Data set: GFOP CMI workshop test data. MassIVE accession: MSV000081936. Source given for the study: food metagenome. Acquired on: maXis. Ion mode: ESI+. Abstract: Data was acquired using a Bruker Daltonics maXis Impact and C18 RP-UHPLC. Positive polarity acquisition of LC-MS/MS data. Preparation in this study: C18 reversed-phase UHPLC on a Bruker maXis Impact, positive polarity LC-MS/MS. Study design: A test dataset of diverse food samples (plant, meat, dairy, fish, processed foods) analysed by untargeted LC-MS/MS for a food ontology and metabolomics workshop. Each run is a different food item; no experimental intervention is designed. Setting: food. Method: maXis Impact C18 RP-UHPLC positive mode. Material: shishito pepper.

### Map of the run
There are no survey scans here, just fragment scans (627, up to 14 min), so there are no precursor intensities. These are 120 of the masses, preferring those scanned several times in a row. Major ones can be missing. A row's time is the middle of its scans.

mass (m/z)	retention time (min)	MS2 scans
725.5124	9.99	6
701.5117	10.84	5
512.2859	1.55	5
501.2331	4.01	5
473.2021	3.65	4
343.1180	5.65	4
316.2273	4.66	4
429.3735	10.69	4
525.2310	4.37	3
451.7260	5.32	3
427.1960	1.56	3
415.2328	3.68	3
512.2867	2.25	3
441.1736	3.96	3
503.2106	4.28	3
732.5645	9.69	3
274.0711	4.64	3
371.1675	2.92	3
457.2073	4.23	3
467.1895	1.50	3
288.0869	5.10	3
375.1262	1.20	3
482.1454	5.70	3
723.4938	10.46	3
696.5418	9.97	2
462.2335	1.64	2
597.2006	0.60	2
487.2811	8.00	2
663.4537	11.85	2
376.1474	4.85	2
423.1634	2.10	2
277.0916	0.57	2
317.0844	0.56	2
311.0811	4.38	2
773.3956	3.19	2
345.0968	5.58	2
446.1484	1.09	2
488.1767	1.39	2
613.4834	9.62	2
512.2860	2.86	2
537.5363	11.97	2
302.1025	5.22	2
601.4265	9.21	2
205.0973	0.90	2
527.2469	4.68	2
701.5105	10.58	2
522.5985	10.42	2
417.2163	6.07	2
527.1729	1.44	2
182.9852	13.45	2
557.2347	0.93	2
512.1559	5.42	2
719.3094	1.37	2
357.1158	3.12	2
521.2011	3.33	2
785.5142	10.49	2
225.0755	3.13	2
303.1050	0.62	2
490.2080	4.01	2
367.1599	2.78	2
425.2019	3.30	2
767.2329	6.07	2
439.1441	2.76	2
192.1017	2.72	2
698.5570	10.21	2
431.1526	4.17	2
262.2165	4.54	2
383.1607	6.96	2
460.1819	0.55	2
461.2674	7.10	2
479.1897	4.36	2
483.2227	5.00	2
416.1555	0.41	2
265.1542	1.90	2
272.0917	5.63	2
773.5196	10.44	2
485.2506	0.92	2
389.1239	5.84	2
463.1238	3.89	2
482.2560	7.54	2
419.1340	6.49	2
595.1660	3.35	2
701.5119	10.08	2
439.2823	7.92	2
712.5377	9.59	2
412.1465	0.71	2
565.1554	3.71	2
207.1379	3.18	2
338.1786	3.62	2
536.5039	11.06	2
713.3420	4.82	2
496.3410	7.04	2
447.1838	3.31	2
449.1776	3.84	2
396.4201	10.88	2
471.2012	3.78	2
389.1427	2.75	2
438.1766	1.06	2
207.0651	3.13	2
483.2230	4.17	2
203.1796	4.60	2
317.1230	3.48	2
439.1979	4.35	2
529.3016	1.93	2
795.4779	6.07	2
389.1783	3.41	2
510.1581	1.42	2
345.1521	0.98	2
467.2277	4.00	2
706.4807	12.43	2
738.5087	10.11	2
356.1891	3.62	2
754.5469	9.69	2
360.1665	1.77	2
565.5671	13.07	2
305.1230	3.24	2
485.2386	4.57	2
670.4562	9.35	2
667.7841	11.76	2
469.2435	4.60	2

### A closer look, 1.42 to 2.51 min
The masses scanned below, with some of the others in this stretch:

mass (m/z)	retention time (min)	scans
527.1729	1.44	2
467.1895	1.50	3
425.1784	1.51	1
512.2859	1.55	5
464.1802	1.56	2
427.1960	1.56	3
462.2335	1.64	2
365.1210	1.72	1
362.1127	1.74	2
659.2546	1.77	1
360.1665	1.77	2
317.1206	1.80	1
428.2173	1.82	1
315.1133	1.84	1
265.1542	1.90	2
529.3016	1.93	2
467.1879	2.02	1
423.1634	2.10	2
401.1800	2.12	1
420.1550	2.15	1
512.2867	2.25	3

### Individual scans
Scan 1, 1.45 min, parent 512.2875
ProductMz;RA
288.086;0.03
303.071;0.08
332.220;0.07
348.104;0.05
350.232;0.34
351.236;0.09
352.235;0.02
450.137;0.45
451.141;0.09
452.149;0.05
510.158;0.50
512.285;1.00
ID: Best ion formula, uncertain: C26H42NO9+. This scan alone may not settle the call.

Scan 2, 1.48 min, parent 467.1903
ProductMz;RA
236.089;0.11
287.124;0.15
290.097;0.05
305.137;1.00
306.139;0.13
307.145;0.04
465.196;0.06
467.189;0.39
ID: Likely formula C21H32O10 ([M+Na]+, ion C21H32NaO10+).
Peak formulas, by exact mass:
467.189 C21H32NaO10+ (precursor)
305.137 C15H22NaO5+

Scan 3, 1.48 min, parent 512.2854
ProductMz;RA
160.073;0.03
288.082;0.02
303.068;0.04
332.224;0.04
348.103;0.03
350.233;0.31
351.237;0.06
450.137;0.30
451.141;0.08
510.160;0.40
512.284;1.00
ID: Best ion formula, uncertain: C26H42NO9+. This scan alone may not settle the call.

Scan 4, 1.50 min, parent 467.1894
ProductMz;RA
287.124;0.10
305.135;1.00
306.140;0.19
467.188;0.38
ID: Likely formula C21H32O10 ([M+Na]+, ion C21H32NaO10+).
Peak formulas, by exact mass:
467.188 C21H32NaO10+ (precursor)
305.135 C15H22NaO5+

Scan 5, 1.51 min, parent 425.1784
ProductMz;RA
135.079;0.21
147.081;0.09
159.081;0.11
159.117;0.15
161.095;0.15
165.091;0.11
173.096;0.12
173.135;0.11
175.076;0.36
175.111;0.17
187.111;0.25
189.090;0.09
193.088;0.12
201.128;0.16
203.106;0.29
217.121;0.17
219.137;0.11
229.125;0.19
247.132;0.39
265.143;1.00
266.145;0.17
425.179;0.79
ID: Small ions: 159.117 C12H15+. Formula: undetermined. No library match.

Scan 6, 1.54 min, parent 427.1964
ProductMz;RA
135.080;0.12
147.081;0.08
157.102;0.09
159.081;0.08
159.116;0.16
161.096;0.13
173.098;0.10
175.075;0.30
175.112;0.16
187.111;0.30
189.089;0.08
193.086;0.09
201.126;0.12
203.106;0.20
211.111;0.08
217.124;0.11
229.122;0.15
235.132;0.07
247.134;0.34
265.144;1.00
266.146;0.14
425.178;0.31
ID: Likely formula C21H30O9 ([M+H]+, ion C21H31O9+).
Peak formulas, by exact mass:
265.144 C15H21O4+
247.134 C15H19O3+
229.122 C15H17O2+
203.106 C13H15O2+
193.086 C11H13O3+
187.111 C13H15O+
175.112 C12H15O+
175.075 C11H11O2+
161.096 C11H13O+
159.116 C12H15+
159.081 C11H11O+
157.102 C12H13+
147.081 C10H11O+
135.080 C9H11O+

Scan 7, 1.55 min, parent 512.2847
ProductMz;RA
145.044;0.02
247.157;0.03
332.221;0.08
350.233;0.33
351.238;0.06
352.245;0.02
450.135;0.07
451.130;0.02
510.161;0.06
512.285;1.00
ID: Likely formula C26H41NO9 ([M+H]+, ion C26H42NO9+).
Peak formulas, by exact mass:
512.285 C26H42NO9+ (precursor)
350.233 C20H32NO4+
332.221 C20H30NO3+

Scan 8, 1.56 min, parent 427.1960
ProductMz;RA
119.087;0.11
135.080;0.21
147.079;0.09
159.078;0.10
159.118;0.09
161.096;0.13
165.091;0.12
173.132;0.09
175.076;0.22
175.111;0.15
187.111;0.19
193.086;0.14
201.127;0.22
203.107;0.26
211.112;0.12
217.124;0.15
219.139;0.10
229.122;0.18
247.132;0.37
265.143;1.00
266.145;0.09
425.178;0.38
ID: Likely formula C21H30O9 ([M+H]+, ion C21H31O9+).
Peak formulas, by exact mass:
265.143 C15H21O4+
247.132 C15H19O3+
229.122 C15H17O2+
219.139 C14H19O2+
211.112 C15H15O+
203.107 C13H15O2+
201.127 C14H17O+
193.086 C11H13O3+
175.111 C12H15O+
175.076 C11H11O2+
173.132 C13H17+
165.091 C10H13O2+
161.096 C11H13O+
159.118 C12H15+
135.080 C9H11O+

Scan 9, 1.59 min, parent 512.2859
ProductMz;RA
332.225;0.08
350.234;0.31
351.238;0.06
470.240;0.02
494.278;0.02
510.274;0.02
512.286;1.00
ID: Likely formula C26H41NO9 ([M+H]+, ion C26H42NO9+).
Peak formulas, by exact mass:
512.286 C26H42NO9+ (precursor)
470.240 C23H36NO9+ (C3H6 lost)
350.234 C20H32NO4+

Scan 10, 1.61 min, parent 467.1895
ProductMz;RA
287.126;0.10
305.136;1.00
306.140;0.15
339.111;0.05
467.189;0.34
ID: Likely formula C21H32O10 ([M+Na]+, ion C21H32NaO10+).
Peak formulas, by exact mass:
467.189 C21H32NaO10+ (precursor)
305.136 C15H22NaO5+
287.126 C15H20NaO4+

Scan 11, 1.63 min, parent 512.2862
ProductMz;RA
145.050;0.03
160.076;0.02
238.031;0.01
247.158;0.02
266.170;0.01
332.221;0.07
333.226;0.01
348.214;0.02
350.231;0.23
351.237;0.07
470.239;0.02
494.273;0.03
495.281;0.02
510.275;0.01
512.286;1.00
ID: Likely formula C26H41NO9 ([M+H]+, ion C26H42NO9+).
Peak formulas, by exact mass:
512.286 C26H42NO9+ (precursor)
494.273 C26H40NO8+ (H2O lost)
470.239 C23H36NO9+ (C3H6 lost)
350.231 C20H32NO4+
332.221 C20H30NO3+
160.076 C10H10NO+
145.050 C6H9O4+

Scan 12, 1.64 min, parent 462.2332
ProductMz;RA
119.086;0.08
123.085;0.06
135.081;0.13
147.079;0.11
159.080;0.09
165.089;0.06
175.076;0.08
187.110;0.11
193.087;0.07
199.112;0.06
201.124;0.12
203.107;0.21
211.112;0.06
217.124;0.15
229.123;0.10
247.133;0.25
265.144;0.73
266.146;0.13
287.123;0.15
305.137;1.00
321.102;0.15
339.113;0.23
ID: Likely formula C21H32O10 ([M+NH4]+, ion C21H36NO10+).

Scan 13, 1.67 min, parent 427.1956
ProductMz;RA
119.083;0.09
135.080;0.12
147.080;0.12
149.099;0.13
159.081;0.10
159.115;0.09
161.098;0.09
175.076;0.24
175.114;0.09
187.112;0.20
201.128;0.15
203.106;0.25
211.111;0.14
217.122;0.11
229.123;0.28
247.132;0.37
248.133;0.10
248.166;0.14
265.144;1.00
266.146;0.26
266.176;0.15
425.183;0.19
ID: Comes out with scan 12, and the two masses fit one molecule, C21H32O10, as [M+NH4]+ there and [M+H-H2O]+ here. That would make the ion C21H31O9+.
Peak formulas, by exact mass:
265.144 C15H21O4+
247.132 C15H19O3+
229.123 C15H17O2+
217.122 C14H17O2+
211.111 C15H15O+
201.128 C14H17O+
187.112 C13H15O+
175.076 C11H11O2+
159.081 C11H11O+
147.080 C10H11O+
135.080 C9H11O+

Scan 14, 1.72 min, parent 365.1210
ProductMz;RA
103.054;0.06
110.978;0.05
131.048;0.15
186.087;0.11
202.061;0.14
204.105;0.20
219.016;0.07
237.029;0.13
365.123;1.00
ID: Ion formula C16H22NaO8+; adduct and structure open. Another ion of the same compound would help confirm this.

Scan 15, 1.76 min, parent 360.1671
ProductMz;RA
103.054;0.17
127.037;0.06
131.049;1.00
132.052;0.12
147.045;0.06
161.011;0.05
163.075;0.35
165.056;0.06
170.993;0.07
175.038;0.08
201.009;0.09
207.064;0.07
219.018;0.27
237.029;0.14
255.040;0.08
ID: [M+NH4]+ of C16H22O8; probably coniferin, COc1cc(C=CCO)ccc1OC1OC(CO)C(O)C(O)C1O or a near isomer.
Peak formulas, by exact mass:
165.056 C9H9O3+
163.075 C10H11O2+
147.045 C9H7O2+
131.049 C9H7O+
103.054 C8H7+
Ranked candidates for C16H22O8 [M+NH4]+:
coniferin, COc1cc(C=CCO)ccc1OC1OC(CO)C(O)C(O)C1O: 38%
COc1cc(C=CCOC2OC(CO)C(O)C(O)C2O)ccc1O: 8%
none of these: 54%

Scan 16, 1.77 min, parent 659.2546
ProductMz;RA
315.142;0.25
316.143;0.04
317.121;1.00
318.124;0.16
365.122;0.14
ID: Likely formula C28H44O16 ([M+Na]+, ion C28H44NaO16+).
Peak formulas, by exact mass:
365.122 C16H22NaO8+
317.121 C12H22NaO8+
315.142 C13H24NaO7+

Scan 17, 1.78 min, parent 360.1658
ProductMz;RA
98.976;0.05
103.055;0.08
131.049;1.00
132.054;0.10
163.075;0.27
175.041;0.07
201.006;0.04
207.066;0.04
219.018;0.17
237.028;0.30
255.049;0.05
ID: [M+NH4]+ of C16H22O8; probably coniferin, COc1cc(C=CCO)ccc1OC1OC(CO)C(O)C(O)C1O or a near isomer.
Peak formulas, by exact mass:
163.075 C10H11O2+
131.049 C9H7O+
103.055 C8H7+
Ranked candidates for C16H22O8 [M+NH4]+:
coniferin, COc1cc(C=CCO)ccc1OC1OC(CO)C(O)C(O)C1O: 38%
COc1cc(C=CCOC2OC(CO)C(O)C(O)C2O)ccc1O: 8%
none of these: 54%

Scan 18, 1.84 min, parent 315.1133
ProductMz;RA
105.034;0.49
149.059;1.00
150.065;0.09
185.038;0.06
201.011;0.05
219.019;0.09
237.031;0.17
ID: Candidate ion formulas, none certain: C20H15N2O2+, score 0.71. If right, neutral C20H14N2O2, [M+H]+. Assuming C20H15N2O2+: assigned product ions: 149.059 C9H9O2+, 105.034 C7H5O+. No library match.

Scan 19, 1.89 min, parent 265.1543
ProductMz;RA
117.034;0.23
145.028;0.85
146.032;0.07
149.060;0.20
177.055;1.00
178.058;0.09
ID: Level 2: Feruloylputrescine | C14H20N2O3 | [M+H]+ | COc1cc(C=CC(=O)NCCCCN)ccc1O Regioisomers cannot be ruled out by MS2. Compound class: Cinnamic acids and derivatives.
Peak formulas, by exact mass:
177.055 C10H9O3+ feruloyl acylium
149.060 C9H9O2+ (*C=Cc1ccc(O)c(OC)c1)
145.028 C9H5O2+
117.034 C8H5O+

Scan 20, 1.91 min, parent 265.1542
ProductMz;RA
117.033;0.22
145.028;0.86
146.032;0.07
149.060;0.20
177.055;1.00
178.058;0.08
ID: [M+H]+ of Feruloylputrescine (C14H20N2O3); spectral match. COc1cc(C=CC(=O)NCCCCN)ccc1O. Class: Phenylpropanoids and polyketides / Cinnamic acids and derivatives.
Peak formulas, by exact mass:
177.055 C10H9O3+ feruloyl acylium
149.060 C9H9O2+ (*C=Cc1ccc(O)c(OC)c1)
145.028 C9H5O2+
117.033 C8H5O+

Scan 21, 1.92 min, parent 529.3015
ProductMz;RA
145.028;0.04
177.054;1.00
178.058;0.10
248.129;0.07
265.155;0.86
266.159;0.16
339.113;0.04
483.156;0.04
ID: Comes out with scan 19, and the two masses fit one molecule, C14H20N2O3, as [M+H]+ there and [2M+H]+ here. The ion is then C28H41N4O6+.
Peak formulas, by exact mass:
265.155 C14H21N2O3+
248.129 C14H18NO3+
177.054 C10H9O3+
145.028 C9H5O2+

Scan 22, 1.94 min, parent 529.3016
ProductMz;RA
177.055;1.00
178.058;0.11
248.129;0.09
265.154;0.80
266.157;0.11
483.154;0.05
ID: Appears at about the same time as scan 19, and together they fit one molecule, C14H20N2O3, as [M+H]+ there and [2M+H]+ here. That would make the ion C28H41N4O6+.
Peak formulas, by exact mass:
265.154 C14H21N2O3+
248.129 C14H18NO3+
177.055 C10H9O3+

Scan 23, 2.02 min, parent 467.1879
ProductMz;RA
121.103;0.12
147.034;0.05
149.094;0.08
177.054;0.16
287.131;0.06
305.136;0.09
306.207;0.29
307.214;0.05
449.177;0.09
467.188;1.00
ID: Precursor loses H2O to 449.177, C6H10O5 to 305.136. Formula: undetermined. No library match.

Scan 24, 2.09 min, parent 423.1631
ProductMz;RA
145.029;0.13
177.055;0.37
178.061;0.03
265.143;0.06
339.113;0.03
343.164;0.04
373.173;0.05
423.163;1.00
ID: Likely formula C19H28O9 ([M+Na]+, ion C19H28NaO9+). Another ion of the same compound would help confirm this.
Peak formulas, by exact mass:
423.163 C19H28NaO9+ (precursor)
265.143 C15H21O4+
177.055 C10H9O3+
145.029 C9H5O2+

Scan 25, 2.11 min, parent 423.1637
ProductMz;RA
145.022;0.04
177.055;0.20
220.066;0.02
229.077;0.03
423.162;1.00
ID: Likely formula C19H28O9 ([M+Na]+, ion C19H28NaO9+). Another ion of the same compound would help confirm this.
Peak formulas, by exact mass:
423.162 C19H28NaO9+ (precursor)
177.055 C10H9O3+

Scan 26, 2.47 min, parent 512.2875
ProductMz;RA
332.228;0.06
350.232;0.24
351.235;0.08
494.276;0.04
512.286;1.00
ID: Likely formula C26H41NO9 ([M+H]+, ion C26H42NO9+).
Peak formulas, by exact mass:
512.286 C26H42NO9+ (precursor)
494.276 C26H40NO8+ (H2O lost)
350.232 C20H32NO4+

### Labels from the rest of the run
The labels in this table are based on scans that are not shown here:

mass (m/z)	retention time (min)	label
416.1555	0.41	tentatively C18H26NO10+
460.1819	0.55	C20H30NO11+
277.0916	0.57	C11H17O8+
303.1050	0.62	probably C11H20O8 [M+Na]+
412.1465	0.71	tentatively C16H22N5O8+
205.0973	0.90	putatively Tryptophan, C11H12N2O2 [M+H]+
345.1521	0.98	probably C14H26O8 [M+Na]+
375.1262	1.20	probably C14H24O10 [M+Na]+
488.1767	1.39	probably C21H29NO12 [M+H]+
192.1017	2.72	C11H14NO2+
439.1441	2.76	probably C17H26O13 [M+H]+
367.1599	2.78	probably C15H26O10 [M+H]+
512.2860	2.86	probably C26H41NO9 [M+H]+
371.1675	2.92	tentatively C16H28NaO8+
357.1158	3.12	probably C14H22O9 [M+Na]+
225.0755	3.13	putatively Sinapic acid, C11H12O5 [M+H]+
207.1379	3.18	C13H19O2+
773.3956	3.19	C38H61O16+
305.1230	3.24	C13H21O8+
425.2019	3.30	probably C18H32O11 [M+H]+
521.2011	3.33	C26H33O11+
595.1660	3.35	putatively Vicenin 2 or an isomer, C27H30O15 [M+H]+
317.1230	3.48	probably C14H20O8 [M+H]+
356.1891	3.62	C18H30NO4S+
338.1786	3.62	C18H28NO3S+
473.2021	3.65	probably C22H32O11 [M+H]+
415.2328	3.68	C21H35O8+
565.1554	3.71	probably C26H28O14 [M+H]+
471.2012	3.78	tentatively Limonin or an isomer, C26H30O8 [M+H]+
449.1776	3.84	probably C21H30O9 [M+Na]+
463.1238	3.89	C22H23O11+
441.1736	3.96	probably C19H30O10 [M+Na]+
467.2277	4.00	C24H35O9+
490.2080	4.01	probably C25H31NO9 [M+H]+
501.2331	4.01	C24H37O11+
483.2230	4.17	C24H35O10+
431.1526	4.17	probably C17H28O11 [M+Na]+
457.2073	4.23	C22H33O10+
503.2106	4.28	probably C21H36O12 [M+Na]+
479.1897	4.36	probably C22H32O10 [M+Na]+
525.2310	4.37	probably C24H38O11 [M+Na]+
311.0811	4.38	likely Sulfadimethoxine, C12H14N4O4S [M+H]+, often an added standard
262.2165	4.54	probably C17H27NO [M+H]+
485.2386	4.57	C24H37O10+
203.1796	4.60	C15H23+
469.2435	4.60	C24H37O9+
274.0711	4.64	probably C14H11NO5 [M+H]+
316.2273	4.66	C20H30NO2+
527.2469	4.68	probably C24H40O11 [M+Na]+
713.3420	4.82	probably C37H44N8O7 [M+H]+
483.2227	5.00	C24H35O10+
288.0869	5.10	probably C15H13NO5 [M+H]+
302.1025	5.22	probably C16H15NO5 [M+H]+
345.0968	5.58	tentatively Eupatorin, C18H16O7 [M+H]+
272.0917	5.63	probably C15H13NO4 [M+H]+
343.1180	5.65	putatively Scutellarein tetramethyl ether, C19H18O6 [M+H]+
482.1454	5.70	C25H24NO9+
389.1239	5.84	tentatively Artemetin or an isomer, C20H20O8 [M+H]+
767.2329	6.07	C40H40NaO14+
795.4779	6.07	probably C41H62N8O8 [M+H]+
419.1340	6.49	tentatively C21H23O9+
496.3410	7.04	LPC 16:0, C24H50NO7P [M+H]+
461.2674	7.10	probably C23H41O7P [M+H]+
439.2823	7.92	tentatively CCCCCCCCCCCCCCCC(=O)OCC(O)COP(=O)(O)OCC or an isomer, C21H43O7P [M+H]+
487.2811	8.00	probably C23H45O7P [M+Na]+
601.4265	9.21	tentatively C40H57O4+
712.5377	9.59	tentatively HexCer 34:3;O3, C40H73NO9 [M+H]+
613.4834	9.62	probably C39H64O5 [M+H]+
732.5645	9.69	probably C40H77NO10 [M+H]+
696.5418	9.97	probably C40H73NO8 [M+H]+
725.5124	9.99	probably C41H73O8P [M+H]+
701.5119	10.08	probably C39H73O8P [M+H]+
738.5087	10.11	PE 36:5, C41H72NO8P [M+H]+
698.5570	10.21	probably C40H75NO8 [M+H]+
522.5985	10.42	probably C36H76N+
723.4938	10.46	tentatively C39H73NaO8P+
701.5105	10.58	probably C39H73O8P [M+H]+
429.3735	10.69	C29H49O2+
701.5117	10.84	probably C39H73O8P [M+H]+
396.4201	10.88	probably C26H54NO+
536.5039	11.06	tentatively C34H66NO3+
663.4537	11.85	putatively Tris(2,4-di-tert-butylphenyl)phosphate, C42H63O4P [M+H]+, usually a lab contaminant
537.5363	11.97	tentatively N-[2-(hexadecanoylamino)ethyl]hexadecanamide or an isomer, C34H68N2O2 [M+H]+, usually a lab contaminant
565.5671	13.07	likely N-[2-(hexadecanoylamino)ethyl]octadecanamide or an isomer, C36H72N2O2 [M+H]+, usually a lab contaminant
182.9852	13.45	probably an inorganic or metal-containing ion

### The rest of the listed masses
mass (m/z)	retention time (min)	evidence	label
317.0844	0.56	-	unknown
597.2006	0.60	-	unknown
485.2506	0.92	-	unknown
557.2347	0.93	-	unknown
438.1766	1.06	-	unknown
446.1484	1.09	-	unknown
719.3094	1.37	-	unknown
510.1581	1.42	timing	probably [M+Na]+ of the molecule that gives 488.1767 (C21H29NO12)
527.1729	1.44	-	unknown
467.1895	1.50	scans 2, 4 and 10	probably C21H32O10 [M+Na]+
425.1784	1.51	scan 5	unknown
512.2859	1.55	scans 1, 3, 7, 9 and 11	probably C26H41NO9 [M+H]+
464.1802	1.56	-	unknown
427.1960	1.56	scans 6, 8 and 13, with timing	probably [M+H-H2O]+ of the molecule that gives 462.2335 (C21H32O10)
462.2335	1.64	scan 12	probably C21H32O10 [M+NH4]+
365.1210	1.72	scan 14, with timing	probably [M+Na]+ of the molecule that gives 360.1665 (likely coniferin or an isomer)
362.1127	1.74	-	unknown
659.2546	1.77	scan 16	probably C28H44O16 [M+Na]+
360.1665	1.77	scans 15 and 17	likely coniferin or an isomer, C16H22O8 [M+NH4]+
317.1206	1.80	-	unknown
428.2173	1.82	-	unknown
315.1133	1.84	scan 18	unknown
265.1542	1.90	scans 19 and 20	putatively Feruloylputrescine, C14H20N2O3 [M+H]+
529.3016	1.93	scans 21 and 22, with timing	probably [2M+H]+ of the molecule that gives 265.1542 (putatively Feruloylputrescine)
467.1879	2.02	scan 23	unknown
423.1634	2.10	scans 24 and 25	probably C19H28O9 [M+Na]+
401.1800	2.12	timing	probably [M+H]+ of the molecule that gives 423.1634 (C19H28O9)
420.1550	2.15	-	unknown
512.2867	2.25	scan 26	probably C26H41NO9 [M+H]+
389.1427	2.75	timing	probably [M+Na]+ of the molecule that gives 367.1599 (C15H26O10)
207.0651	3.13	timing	probably [M+H-H2O]+ of the molecule that gives 225.0755 (putatively Sinapic acid)
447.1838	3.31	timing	probably [M+Na]+ of the molecule that gives 425.2019 (C18H32O11)
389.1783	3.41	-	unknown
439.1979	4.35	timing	probably [M+H-H2O]+ of the molecule that gives 479.1897 (C22H32O10)
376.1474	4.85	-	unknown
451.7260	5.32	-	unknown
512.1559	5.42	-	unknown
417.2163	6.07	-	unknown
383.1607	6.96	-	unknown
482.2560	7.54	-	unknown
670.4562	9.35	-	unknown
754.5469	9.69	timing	probably [M+Na]+ of the molecule that gives 732.5645 (C40H77NO10)
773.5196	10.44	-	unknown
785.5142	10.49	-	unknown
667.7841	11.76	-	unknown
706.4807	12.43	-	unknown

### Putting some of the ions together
- At 1.39 min, 2 masses probably come from one molecule, C21H29NO12: 488.1767 [M+H]+ and 510.1581 [M+Na]+.
- At 1.64 min, 2 masses probably come from one molecule, C21H32O10: 462.2335 [M+NH4]+ and 427.1960 [M+H-H2O]+.
- At 1.77 min, 2 masses probably come from one molecule, likely coniferin or an isomer (C16H22O8): 360.1665 [M+NH4]+ and 365.1210 [M+Na]+.
- At 1.90 min, 2 masses probably come from one molecule, putatively Feruloylputrescine (C14H20N2O3): 265.1542 [M+H]+ and 529.3016 [2M+H]+.
- At 2.10 min, 2 masses probably come from one molecule, C19H28O9: 423.1634 [M+Na]+ and 401.1800 [M+H]+.
- At 2.78 min, 2 masses probably come from one molecule, C15H26O10: 367.1599 [M+H]+ and 389.1427 [M+Na]+.
- At 3.13 min, 2 masses probably come from one molecule, putatively Sinapic acid (C11H12O5): 225.0755 [M+H]+ and 207.0651 [M+H-H2O]+.
- At 3.30 min, 2 masses probably come from one molecule, C18H32O11: 425.2019 [M+H]+ and 447.1838 [M+Na]+.
- At 4.36 min, 2 masses probably come from one molecule, C22H32O10: 479.1897 [M+Na]+ and 439.1979 [M+H-H2O]+.
- At 9.69 min, 2 masses probably come from one molecule, C40H77NO10: 732.5645 [M+H]+ and 754.5469 [M+Na]+.